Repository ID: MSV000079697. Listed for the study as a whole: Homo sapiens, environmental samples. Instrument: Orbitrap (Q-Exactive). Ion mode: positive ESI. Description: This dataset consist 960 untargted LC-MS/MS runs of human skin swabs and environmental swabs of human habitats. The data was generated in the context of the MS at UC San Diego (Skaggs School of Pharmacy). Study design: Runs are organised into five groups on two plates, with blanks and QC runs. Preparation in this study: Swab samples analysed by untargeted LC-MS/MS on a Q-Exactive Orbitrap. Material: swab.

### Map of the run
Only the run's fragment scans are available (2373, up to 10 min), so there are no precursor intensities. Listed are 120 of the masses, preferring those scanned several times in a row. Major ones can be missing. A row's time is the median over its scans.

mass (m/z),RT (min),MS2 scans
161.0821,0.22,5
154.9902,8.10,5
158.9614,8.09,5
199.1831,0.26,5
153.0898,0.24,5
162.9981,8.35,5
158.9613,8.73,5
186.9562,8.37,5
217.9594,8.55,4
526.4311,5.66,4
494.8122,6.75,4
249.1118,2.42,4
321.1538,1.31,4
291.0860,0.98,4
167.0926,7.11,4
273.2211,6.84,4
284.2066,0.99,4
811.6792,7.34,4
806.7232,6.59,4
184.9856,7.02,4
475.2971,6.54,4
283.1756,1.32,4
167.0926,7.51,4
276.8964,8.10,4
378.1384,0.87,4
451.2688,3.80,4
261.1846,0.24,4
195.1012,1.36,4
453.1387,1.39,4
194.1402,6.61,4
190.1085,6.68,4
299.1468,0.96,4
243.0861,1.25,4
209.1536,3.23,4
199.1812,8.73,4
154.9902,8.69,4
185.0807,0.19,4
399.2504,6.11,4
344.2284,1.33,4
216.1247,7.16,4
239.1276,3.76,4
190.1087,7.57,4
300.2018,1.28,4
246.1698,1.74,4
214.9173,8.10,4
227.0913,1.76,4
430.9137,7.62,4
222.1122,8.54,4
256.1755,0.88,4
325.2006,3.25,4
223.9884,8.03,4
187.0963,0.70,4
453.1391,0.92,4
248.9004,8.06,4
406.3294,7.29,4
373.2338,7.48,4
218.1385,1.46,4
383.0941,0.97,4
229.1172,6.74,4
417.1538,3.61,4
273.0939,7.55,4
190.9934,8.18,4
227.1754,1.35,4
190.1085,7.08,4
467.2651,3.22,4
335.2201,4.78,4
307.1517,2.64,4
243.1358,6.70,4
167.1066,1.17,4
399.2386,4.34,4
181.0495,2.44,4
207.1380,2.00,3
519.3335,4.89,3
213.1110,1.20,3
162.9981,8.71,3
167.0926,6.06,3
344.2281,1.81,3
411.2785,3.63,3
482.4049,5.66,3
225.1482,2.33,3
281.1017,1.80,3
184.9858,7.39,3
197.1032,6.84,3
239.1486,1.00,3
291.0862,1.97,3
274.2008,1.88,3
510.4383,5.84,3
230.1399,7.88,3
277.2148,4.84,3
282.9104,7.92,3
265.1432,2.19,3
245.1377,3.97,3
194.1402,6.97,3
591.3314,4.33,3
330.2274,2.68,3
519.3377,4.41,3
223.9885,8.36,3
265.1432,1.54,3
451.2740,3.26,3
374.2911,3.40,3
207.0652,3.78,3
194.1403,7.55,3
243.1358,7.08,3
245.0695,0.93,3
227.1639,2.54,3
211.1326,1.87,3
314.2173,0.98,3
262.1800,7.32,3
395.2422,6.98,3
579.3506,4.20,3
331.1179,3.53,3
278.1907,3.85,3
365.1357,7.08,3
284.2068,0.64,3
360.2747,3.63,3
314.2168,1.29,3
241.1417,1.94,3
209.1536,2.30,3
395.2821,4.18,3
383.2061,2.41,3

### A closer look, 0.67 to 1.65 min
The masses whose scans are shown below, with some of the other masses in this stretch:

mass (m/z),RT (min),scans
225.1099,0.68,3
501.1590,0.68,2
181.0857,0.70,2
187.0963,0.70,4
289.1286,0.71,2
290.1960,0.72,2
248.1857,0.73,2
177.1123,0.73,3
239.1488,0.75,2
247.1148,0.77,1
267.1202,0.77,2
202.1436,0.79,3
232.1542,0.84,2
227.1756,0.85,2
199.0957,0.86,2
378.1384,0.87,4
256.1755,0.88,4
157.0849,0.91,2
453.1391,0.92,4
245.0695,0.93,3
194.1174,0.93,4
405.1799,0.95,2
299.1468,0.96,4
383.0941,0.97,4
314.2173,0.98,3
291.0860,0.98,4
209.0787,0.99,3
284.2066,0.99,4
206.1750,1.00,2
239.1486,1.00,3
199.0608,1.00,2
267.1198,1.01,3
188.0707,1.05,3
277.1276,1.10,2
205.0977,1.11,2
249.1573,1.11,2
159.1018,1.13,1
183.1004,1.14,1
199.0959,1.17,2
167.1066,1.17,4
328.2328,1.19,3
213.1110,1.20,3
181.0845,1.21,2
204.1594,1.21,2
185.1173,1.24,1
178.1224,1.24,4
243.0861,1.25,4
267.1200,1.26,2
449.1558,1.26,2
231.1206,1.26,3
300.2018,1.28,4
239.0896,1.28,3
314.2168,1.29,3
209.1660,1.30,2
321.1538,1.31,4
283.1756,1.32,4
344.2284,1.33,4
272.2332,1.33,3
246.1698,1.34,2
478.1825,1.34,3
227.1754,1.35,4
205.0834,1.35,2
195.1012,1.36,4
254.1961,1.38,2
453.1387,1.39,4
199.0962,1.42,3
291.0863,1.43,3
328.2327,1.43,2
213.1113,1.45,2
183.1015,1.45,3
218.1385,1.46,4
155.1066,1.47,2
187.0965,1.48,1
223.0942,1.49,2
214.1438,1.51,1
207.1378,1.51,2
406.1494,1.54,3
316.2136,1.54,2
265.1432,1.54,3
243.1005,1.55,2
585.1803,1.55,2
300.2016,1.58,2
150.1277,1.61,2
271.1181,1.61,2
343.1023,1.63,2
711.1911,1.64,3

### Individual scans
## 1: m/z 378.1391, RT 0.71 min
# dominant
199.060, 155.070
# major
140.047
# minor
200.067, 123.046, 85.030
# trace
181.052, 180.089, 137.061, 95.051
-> [M+NH4]+ of C15H20O10; a weak lead is COc1cc(C(=O)OC2OC(CO)C(O)C(O)C2O)cc(O)c1OC or something close to it. This ion alone may not settle the call. (p = 0.62).
Peak formulas, by exact mass: 140.047 C7H8O3+•; 155.070 C8H11O3+; 199.060 C9H11O5+ (C6H13NO5 lost)

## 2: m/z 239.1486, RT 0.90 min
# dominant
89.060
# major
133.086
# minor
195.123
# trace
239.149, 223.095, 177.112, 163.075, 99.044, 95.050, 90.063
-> The ion is C10H23O6+. Possibly formed in the source. (p = 1.00).
Peak formulas, by exact mass: 89.060 C4H9O2+ (C6H14O4 lost); 95.050 C6H7O+; 99.044 C5H7O2+; 177.112 C8H17O4+ (C2H6O2 lost); 195.123 C8H19O5+ (C2H4O lost); 239.149 precursor

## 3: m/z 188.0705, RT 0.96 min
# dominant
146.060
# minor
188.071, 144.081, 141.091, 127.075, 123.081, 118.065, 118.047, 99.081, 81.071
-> The ion is C11H10NO2+. (p = 0.96).
Peak formulas, by exact mass: 118.065 C8H8N+ (C3H2O2 lost); 144.081 C10H10N+ (CO2 lost); 146.060 C9H8NO+ (C2H2O lost); 188.071 precursor

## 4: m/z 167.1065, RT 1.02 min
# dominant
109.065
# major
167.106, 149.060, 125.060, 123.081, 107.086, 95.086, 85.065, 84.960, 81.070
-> Likely formula C10H14O2 ([M+H]+, ion C10H15O2+). (p = 0.91).
Peak formulas, by exact mass: 81.070 C6H9+ (C4H6O2 lost); 85.065 C5H9O+ (C5H6O lost); 95.086 C7H11+ (C3H4O2 lost); 107.086 C8H11+ (C2H4O2 lost); 109.065 C7H9O+ (C3H6O lost); 125.060 C7H9O2+ (C3H6 lost); 167.106 precursor

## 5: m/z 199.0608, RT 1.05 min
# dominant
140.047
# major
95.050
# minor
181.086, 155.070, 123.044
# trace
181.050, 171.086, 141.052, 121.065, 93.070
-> [M+H]+ of C9H10O5. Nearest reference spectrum Syringic acid, COc1cc(C(=O)O)cc(OC)c1O; the fit is partial, so an isomer is as likely.
Peak formulas, by exact mass: 95.050 C6H7O+ (C3H4O4 lost); 121.065 C8H9O+ (CH2O4 lost); 123.044 C7H7O2+ (C2H4O3 lost); 140.047 C7H8O3+•; 155.070 C8H11O3+ (CO2 lost); 181.050 C9H9O4+ (H2O lost)

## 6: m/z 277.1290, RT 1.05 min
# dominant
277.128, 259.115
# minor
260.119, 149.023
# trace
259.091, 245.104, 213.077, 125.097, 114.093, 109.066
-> Tentative composition C12H21O7+. This scan alone may not settle the call.

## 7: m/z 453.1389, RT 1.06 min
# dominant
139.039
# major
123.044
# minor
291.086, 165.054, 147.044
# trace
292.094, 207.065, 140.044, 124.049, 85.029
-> [M+H]+ of C21H24O11; a weak lead is Catechin 7-O-glucopyranoside, OCC1OC(Oc2cc(O)c3c(c2)OC(c2ccc(O)c(O)c2)C(O)C3)C(O)C(O)C1O or something close to it. (p = 0.50). Likely class: Flavonoids.
Peak formulas, by exact mass: 85.029 C4H5O2+; 123.044 C7H7O2+; 139.039 C7H7O3+; 147.044 C9H7O2+; 165.054 C9H9O3+; 207.065 C11H11O4+; 291.086 C15H15O6+ (C6H10O5 lost)

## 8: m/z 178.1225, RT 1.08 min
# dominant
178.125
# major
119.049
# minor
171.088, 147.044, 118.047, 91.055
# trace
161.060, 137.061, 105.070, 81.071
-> Losses from the precursor: C3H9N to 119.049. By mass alone: 105.070 C8H9+, 91.055 C7H7+. Commonly read as 91.055 (benzyl or tropylium), though other structures fit.

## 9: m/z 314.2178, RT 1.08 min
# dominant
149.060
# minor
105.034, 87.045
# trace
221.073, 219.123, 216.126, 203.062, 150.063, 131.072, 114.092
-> Tentative composition C13H32NO7+. This scan alone may not settle the call. (p = 0.63).
Peak formulas, by exact mass: 87.045 C4H7O2+; 105.034 C7H5O+; 149.060 C9H9O2+; 219.123 C10H19O5+

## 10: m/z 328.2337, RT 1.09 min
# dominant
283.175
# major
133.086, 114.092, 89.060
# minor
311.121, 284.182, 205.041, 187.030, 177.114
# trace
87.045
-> Tentative composition C14H34NO7+. This scan alone may not settle the call. (p = 0.60).
Peak formulas, by exact mass: 89.060 C4H9O2+; 177.114 C11H15NO+•; 283.175 C12H27O7+ (C2H7N lost)

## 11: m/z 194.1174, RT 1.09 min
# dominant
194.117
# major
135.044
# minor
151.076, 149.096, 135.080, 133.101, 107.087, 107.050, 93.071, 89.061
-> The ion is C11H16NO2+.

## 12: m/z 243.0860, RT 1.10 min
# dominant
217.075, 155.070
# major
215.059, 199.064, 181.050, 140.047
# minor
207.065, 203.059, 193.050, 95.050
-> [M+H]+ of C11H14O6; best candidate, uncertain: 2,3-dihydroxy-1-(4-hydroxy-3,5-dimethoxyphenyl)propan-1-one, COc1cc(C(=O)C(O)CO)cc(OC)c1O.

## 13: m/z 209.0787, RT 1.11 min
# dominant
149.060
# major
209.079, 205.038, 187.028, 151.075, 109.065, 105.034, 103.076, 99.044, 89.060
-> Likely formula C9H14O4 ([M+Na]+, ion C9H14NaO4+). This scan alone may not settle the call. (p = 0.81).
Peak formulas, by exact mass: 89.060 C4H9O2+ (C5H5NaO2 lost); 99.044 C5H7O2+ (C4H7NaO2 lost); 103.076 C5H11O2+ (C4H3NaO2 lost); 105.034 C7H5O+; 109.065 C7H9O+ (C2H5NaO3 lost); 149.060 C9H9O2+; 151.075 C9H11O2+; 209.079 precursor

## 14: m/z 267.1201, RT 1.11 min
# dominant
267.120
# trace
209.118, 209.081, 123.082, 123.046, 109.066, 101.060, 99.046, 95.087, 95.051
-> Tentative composition C12H20NaO5+. This scan alone may not settle the call.

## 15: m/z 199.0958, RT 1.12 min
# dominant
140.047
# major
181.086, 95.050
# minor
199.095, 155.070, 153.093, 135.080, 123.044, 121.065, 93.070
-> Likely formula C10H14O4 ([M+H]+, ion C10H15O4+). This scan alone may not settle the call. (p = 0.79).
Peak formulas, by exact mass: 93.070 C7H9+ (C3H6O4 lost); 95.050 C6H7O+ (C4H8O3 lost); 121.065 C8H9O+ (C2H6O3 lost); 123.044 C7H7O2+ (C3H8O2 lost); 140.047 C7H8O3+•; 155.070 C8H11O3+ (C2H4O lost); 181.086 C10H13O3+ (H2O lost); 199.095 precursor

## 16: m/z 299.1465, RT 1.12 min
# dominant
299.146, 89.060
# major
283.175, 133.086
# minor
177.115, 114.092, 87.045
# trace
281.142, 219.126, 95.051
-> Tentative composition C13H24NaO6+. This scan alone may not settle the call. (p = 0.74).
Peak formulas, by exact mass: 87.045 C4H7O2+; 89.060 C4H9O2+; 299.146 precursor

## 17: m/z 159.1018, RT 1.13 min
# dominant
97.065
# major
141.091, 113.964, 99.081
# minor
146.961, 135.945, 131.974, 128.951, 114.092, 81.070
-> Likely formula C8H14O3 ([M+H]+, ion C8H15O3+). (p = 0.98).
Peak formulas, by exact mass: 81.070 C6H9+ (C2H6O3 lost); 97.065 C6H9O+ (C2H6O2 lost); 99.081 C6H11O+ (C2H4O2 lost); 141.091 C8H13O2+ (H2O lost)

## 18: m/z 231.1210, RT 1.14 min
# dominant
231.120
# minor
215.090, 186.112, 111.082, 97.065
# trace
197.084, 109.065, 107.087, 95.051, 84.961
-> Tentative composition C9H20NaO5+. This ion alone may not settle the call.

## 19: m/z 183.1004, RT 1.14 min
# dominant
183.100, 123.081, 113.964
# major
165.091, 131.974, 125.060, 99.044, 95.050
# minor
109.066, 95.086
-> Losses from the precursor: H2O to 165.091. By mass alone: 125.060 C7H9O2+, 99.044 C5H7O2+, 95.086 C7H11+, 95.050 C6H7O+.

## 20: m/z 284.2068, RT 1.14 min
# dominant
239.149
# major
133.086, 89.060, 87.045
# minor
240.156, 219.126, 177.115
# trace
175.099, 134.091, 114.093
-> Tentative composition C12H30NO6+. (p = 0.63).
Peak formulas, by exact mass: 87.045 C4H7O2+; 89.060 C4H9O2+; 239.149 C10H23O6+ (C2H7N lost)
Structure candidates for C12H26O6 [M+NH4]+, most likely first: 3,6,9,12,15-Pentaoxaheptadecan-1-ol, CCOCCOCCOCCOCCOCCO 18%; CCOC(COCCOCCOCCO)OCC (in silico) 3%; none of these 79%

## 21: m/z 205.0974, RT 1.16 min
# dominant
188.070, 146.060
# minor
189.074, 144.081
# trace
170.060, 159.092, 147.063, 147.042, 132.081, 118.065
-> Tryptophan, C11H12N2O2, [M+H]+, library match (level 2). SMILES NC(Cc1c[nH]c2ccccc12)C(=O)O The isomer O=C(O)CNCc1c[nH]c2ccccc12 fits about as well.
Peak formulas, by exact mass: 118.065 C8H8N+ (C3H5NO2 lost); 132.081 C9H10N+ (C2H3NO2 lost); 144.081 C10H10N+ (CH3NO2 lost); 146.060 C9H8NO+ (C2H5NO lost); 159.092 C10H11N2+ (CH2O2 lost); 170.060 C11H8NO+ (H2O + NH3 lost); 188.070 C11H10NO2+ (NH3 lost)

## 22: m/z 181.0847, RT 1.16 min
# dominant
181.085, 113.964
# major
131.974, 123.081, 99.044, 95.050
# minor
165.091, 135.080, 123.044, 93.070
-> By mass alone: 123.044 C7H7O2+, 99.044 C5H7O2+, 95.050 C6H7O+, 93.070 C7H9+.

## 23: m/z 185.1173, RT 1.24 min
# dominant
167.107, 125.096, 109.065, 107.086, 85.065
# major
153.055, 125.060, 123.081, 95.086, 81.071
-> The ion is C10H17O3+. (p = 0.99).
Peak formulas, by exact mass: 81.071 C6H9+ (C4H8O3 lost); 85.065 C5H9O+ (C5H8O2 lost); 95.086 C7H11+ (C3H6O3 lost); 107.086 C8H11+ (C2H6O3 lost); 109.065 C7H9O+ (C3H8O2 lost); 125.060 C7H9O2+ (C3H8O lost); 167.107 C10H15O2+ (H2O lost)

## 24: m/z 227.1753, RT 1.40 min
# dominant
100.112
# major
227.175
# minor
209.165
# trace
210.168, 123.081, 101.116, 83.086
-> The ion is C12H23N2O2+. (p = 1.00).
Peak formulas, by exact mass: 83.086 C6H11+ (C6H12N2O2 lost); 100.112 C6H14N+ (C6H9NO2 lost); 209.165 C12H21N2O+ (H2O lost); 227.175 precursor

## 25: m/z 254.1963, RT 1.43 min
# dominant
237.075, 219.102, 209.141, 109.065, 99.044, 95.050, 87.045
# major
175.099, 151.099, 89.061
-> Tentative composition C11H28NO5+. This scan alone may not settle the call.

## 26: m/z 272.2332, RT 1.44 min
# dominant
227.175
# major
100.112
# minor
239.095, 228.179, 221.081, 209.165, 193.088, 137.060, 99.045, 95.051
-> Tentative composition C14H30N3O2+. The call may need more than this one scan. (p = 0.61).
Peak formulas, by exact mass: 100.112 C6H14N+ (C8H16N2O2 lost); 137.060 C8H9O2+; 209.165 C12H21N2O+; 227.175 C12H23N2O2+ (C2H7N lost)

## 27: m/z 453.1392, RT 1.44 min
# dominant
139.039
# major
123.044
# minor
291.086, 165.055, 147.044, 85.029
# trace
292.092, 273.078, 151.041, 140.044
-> [M+H]+ of C21H24O11; a weak lead is Catechin 7-O-glucopyranoside, OCC1OC(Oc2cc(O)c3c(c2)OC(c2ccc(O)c(O)c2)C(O)C3)C(O)C(O)C1O or something close to it. (p = 0.50). Likely class: Flavonoids.
Peak formulas, by exact mass: 85.029 C4H5O2+; 123.044 C7H7O2+; 139.039 C7H7O3+; 147.044 C9H7O2+; 165.055 C9H9O3+; 291.086 C15H15O6+ (C6H10O5 lost)

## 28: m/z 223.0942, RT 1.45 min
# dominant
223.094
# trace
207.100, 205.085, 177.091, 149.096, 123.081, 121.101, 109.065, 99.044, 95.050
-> Tentative composition C10H16NaO4+.

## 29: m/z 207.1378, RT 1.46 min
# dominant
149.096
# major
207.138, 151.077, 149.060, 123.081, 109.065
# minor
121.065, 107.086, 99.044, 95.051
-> Likely formula C13H18O2 ([M+H]+, ion C13H19O2+). (p = 0.95).
Peak formulas, by exact mass: 99.044 C5H7O2+ (C8H12 lost); 107.086 C8H11+ (C5H8O2 lost); 109.065 C7H9O+ (C6H10O lost); 121.065 C8H9O+ (C5H10O lost); 149.060 C9H9O2+ (C4H10 lost); 207.138 precursor

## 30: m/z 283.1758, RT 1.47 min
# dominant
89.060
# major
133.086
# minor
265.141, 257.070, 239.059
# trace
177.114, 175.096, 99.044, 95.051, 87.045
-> [M+H]+ of C12H26O7, probably Hexaethylene glycol, OCCOCCOCCOCCOCCOCCO. This scan alone may not settle the call. (p = 0.71).
Peak formulas, by exact mass: 87.045 C4H7O2+; 89.060 C4H9O2+ (*CCOCCO); 99.044 C5H7O2+
Structure candidates for C12H26O7 [M+H]+, most likely first: Hexaethylene glycol, OCCOCCOCCOCCOCCOCCO 71%; none of these 29%

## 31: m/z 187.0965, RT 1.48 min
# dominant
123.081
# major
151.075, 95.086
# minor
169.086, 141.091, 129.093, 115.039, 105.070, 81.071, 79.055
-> The ion is C9H15O4+. (p = 1.00).
Peak formulas, by exact mass: 79.055 C6H7+ (C3H8O4 lost); 81.071 C6H9+ (C3H6O4 lost); 95.086 C7H11+ (C2H4O4 lost); 105.070 C8H9+; 115.039 C5H7O3+ (C4H8O lost); 141.091 C8H13O2+ (CH2O2 lost); 151.075 C9H11O2+ (2 H2O lost); 169.086 C9H13O3+ (H2O lost)

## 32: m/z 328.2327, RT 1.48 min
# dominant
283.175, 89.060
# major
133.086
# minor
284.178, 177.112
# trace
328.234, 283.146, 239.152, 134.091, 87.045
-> [M+NH4]+ of C14H30O7; best candidate, uncertain: CCOCCOCCOCCOCCOCCOCCO. (p = 0.62).
Peak formulas, by exact mass: 87.045 C4H7O2+; 89.060 C4H9O2+; 177.112 C8H17O4+; 283.175 C12H27O7+ (C2H7N lost); 328.234 precursor
Structure candidates for C14H30O7 [M+NH4]+, most likely first: CCOCCOCCOCCOCCOCCOCCO 62%; none of these 38%

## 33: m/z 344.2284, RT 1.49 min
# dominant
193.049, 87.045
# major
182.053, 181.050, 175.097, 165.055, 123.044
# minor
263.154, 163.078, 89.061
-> Tentative composition C14H34NO8+. This scan alone may not settle the call.

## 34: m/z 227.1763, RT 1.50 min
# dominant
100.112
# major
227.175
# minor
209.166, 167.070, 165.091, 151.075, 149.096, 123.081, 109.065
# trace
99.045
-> Tentative composition C12H23N2O2+. This scan alone may not settle the call. (p = 0.88).
Peak formulas, by exact mass: 100.112 C6H14N+ (C6H9NO2 lost); 109.065 C7H9O+ (C5H14N2O lost); 209.166 C12H21N2O+ (H2O lost); 227.175 precursor

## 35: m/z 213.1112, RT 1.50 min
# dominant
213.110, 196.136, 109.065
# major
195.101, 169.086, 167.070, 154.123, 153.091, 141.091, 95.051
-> Losses from the precursor: H2O to 195.101, C2H6O to 167.070, C2H4O2 to 153.091. By mass alone: 141.091 C8H13O2+, 109.065 C7H9O+.

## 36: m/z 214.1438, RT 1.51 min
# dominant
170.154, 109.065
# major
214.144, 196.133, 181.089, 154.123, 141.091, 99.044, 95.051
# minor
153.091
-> The ion is C11H20NO3+. (p = 1.00).
Peak formulas, by exact mass: 99.044 C5H7O2+ (C6H13NO lost); 109.065 C7H9O+ (C4H11NO2 lost); 141.091 C8H13O2+ (C3H7NO lost); 153.091 C9H13O2+ (C2H7NO lost); 154.123 C9H16NO+ (C2H4O2 lost); 170.154 C10H20NO+ (CO2 lost); 196.133 C11H18NO2+ (H2O lost); 214.144 precursor

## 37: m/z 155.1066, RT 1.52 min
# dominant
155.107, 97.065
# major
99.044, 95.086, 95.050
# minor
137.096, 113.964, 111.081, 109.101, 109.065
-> The ion is C9H15O2+. (p = 1.00).
Peak formulas, by exact mass: 95.050 C6H7O+ (C3H8O lost); 95.086 C7H11+ (C2H4O2 lost); 97.065 C6H9O+ (C3H6O lost); 99.044 C5H7O2+ (C4H8 lost); 109.065 C7H9O+ (C2H6O lost); 109.101 C8H13+ (CH2O2 lost); 111.081 C7H11O+ (C2H4O lost); 137.096 C9H13O+ (H2O lost); 155.107 precursor

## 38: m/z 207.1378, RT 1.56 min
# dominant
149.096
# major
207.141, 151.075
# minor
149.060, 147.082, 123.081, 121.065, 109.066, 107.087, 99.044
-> Losses from the precursor: C4H8 to 151.075. Candidate ion formulas, none certain: C13H19O2+, score 0.88. If C13H19O2+: peaks explained: 151.075 C9H11O2+, 149.060 C9H9O2+, 121.065 C8H9O+, 99.044 C5H7O2+.

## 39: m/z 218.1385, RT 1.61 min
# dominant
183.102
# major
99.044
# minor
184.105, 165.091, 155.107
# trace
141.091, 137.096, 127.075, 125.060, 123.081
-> Likely formula C10H16O4 ([M+NH4]+, ion C10H20NO4+). (p = 0.99).
Peak formulas, by exact mass: 99.044 C5H7O2+ (C5H13NO2 lost); 125.060 C7H9O2+; 127.075 C7H11O2+ (C3H9NO2 lost); 137.096 C9H13O+; 141.091 C8H13O2+ (C2H7NO2 lost); 155.107 C9H15O2+ (CH5NO2 lost); 165.091 C10H13O2+ (2 H2O + NH3 lost); 183.102 C10H15O3+ (H2O + NH3 lost)
Structure candidates for C10H16O4 [M+NH4]+, most likely first: 6,9-dioxo-decanoic acid, CC(=O)CCC(=O)CCCCC(=O)O 18%; none of these 82%

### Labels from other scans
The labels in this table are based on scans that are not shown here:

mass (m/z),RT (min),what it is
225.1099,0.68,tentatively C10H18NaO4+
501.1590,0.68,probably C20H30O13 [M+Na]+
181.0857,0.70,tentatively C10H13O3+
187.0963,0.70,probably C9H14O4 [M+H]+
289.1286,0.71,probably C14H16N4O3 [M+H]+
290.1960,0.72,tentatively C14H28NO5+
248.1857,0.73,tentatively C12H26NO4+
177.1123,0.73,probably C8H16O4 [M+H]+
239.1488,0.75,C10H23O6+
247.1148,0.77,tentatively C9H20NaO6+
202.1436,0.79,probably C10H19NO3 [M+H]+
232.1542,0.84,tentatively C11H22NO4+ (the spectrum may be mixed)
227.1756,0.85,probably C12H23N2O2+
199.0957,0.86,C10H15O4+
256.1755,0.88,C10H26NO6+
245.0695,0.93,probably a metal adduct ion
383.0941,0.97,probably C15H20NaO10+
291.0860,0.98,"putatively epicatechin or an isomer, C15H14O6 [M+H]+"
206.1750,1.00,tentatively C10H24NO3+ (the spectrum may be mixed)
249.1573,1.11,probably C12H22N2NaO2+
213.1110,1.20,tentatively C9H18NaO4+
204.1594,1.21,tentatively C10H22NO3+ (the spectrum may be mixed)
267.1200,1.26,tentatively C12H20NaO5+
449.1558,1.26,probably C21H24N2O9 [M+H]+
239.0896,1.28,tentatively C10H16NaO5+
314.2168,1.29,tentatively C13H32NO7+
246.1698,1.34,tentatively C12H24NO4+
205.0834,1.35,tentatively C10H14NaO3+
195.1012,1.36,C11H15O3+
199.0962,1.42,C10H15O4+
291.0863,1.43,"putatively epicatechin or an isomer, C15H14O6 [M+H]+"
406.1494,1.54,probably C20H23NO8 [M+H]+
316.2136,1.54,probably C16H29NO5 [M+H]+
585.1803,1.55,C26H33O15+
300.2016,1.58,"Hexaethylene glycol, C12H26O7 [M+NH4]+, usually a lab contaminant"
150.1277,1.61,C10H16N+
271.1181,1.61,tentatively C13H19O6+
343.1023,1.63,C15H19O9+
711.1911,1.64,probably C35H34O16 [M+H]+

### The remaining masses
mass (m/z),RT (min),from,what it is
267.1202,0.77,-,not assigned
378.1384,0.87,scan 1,"tentatively COc1cc(C(=O)OC2OC(CO)C(O)C(O)C2O)cc(O)c1OC or an isomer, C15H20O10 [M+NH4]+"
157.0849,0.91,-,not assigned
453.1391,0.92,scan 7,"tentatively Catechin 7-O-glucopyranoside or an isomer, C21H24O11 [M+H]+"
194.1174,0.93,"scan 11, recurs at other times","probably C11H16NO2+ (perhaps background, or a peak's tail)"
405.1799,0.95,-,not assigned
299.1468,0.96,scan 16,tentatively C13H24NaO6+
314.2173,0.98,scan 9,tentatively C13H32NO7+
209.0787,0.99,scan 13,probably C9H14O4 [M+Na]+
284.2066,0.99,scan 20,tentatively C12H30NO6+
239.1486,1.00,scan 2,C10H23O6+
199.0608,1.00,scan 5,"tentatively Syringic acid or an isomer, C9H10O5 [M+H]+"
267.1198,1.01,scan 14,tentatively C12H20NaO5+
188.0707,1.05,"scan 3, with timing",probably [M+H-NH3]+ of the molecule that gives 205.0977 (putatively Tryptophan or an isomer)
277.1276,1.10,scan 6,tentatively C12H21O7+
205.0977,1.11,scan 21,"putatively Tryptophan or an isomer, C11H12N2O2 [M+H]+"
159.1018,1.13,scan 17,probably C8H14O3 [M+H]+
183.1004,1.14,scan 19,not assigned
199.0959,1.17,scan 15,probably C10H14O4 [M+H]+
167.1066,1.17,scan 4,probably C10H14O2 [M+H]+
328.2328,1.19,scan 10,tentatively C14H34NO7+
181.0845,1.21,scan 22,not assigned
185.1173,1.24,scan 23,C10H17O3+
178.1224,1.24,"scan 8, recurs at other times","not assigned (perhaps background, or a peak's tail)"
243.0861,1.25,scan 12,"tentatively 2,3-dihydroxy-1-(4-hydroxy-3,5-dimethoxyphenyl)propan-1-one, C11H14O6 [M+H]+"
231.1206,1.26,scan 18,tentatively C9H20NaO5+
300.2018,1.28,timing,"probably [M+NH4]+ of the molecule that gives 283.1756 (likely Hexaethylene glycol), usually a lab contaminant"
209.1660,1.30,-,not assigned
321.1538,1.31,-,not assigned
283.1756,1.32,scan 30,"likely Hexaethylene glycol, C12H26O7 [M+H]+, usually a lab contaminant"
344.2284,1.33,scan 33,tentatively C14H34NO8+
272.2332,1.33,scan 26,tentatively C14H30N3O2+
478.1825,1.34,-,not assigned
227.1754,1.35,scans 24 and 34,C12H23N2O2+
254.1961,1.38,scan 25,tentatively C11H28NO5+
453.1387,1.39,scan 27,"tentatively Catechin 7-O-glucopyranoside or an isomer, C21H24O11 [M+H]+"
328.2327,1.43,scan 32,"tentatively CCOCCOCCOCCOCCOCCOCCO, C14H30O7 [M+NH4]+, usually a lab contaminant"
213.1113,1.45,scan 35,not assigned
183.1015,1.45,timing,probably [M+H-H2O]+ of the molecule that gives 218.1385 (C10H16O4)
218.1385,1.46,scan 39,probably C10H16O4 [M+NH4]+
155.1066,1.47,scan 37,C9H15O2+
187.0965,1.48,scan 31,C9H15O4+
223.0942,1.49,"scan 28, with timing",probably [M+Na]+ of the molecule that gives 218.1385 (C10H16O4)
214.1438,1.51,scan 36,C11H20NO3+
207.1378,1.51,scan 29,probably C13H18O2 [M+H]+
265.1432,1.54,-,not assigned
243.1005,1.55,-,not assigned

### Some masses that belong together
- At 1.11 min, 2 masses probably come from one molecule, putatively Tryptophan or an isomer (C11H12N2O2): 205.0977 [M+H]+ and 188.0707 [M+H-NH3]+.
- At 1.32 min, 2 masses probably come from one molecule, likely Hexaethylene glycol (C12H26O7), usually a lab contaminant: 283.1756 [M+H]+ and 300.2018 [M+NH4]+.
- At 1.46 min, 3 masses probably come from one molecule, C10H16O4: 218.1385 [M+NH4]+, 223.0942 [M+Na]+ and 183.1015 [M+H-H2O]+.